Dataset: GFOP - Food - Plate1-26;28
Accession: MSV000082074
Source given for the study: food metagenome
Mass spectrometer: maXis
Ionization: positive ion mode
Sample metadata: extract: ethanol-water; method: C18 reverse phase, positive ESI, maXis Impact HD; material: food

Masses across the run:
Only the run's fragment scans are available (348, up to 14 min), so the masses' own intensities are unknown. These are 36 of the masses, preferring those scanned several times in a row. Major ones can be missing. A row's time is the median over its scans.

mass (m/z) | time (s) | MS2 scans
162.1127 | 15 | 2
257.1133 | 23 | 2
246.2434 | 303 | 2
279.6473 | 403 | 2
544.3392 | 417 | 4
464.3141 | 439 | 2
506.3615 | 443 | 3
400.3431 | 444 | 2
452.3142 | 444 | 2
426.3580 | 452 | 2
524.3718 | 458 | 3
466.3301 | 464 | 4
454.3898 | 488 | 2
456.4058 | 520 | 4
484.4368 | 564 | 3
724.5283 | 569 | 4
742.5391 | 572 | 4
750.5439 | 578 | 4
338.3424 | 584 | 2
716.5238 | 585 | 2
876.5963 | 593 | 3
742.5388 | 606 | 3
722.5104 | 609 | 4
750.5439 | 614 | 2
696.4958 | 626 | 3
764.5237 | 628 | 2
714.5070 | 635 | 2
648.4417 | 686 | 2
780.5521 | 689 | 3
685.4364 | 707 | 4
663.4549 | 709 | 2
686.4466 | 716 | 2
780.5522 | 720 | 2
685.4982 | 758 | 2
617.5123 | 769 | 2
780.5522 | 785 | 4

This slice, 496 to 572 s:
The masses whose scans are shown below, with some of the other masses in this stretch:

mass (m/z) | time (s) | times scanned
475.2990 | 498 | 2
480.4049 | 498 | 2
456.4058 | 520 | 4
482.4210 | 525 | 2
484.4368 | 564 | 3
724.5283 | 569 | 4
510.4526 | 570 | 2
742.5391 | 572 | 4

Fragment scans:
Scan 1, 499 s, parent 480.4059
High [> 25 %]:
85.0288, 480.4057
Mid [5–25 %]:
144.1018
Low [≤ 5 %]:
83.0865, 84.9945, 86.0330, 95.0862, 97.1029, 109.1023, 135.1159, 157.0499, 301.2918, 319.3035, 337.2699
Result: Lipid: CAR 22:2 (C29H53NO4, [M+H]+). Double-bond position and branching are not determined.
Annotated peaks:
- m/z 480.4057 precursor
- m/z 157.0499 C7H9O4+
- m/z 144.1018 C7H14NO2+
- m/z 109.1023 C8H13+
- m/z 95.0862 C7H11+
- m/z 85.0288 C4H5O2+
- m/z 83.0865 C6H11+

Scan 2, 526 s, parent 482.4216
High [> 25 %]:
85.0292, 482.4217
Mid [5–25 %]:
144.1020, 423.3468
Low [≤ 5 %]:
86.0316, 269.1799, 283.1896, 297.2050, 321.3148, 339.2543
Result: Fragments are those of a acylcarnitine. Mass fits CAR 22:1, C29H55NO4, as [M+H]+.
Annotated peaks:
- m/z 482.4217 precursor
- m/z 423.3468 C26H47O4+
- m/z 339.2543 C20H35O4+
- m/z 321.3148 C22H41O+
- m/z 144.1020 C7H14NO2+
- m/z 85.0292 C4H5O2+

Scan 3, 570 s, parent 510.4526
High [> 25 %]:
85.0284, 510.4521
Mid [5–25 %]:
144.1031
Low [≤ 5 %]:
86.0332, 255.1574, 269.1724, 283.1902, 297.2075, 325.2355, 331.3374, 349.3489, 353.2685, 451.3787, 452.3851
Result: Fragments are those of a acylcarnitine. Mass fits CAR 24:1, C31H59NO4, as [M+H]+.
Annotated peaks:
- m/z 510.4521 precursor
- m/z 451.3787 C28H51O4+
- m/z 353.2685 C21H37O4+
- m/z 331.3374 C24H43+
- m/z 297.2075 C17H29O4+
- m/z 283.1902 C16H27O4+
- m/z 144.1031 C7H14NO2+
- m/z 85.0284 C4H5O2+

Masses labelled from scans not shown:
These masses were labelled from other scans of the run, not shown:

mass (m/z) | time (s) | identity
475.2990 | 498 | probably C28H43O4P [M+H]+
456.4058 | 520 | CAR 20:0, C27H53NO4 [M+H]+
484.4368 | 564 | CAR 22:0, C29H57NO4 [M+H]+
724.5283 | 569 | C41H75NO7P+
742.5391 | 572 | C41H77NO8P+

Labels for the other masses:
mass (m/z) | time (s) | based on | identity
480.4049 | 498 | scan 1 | CAR 22:2, C29H53NO4 [M+H]+
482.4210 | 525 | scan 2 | CAR 22:1, C29H55NO4 [M+H]+
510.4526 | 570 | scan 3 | CAR 24:1, C31H59NO4 [M+H]+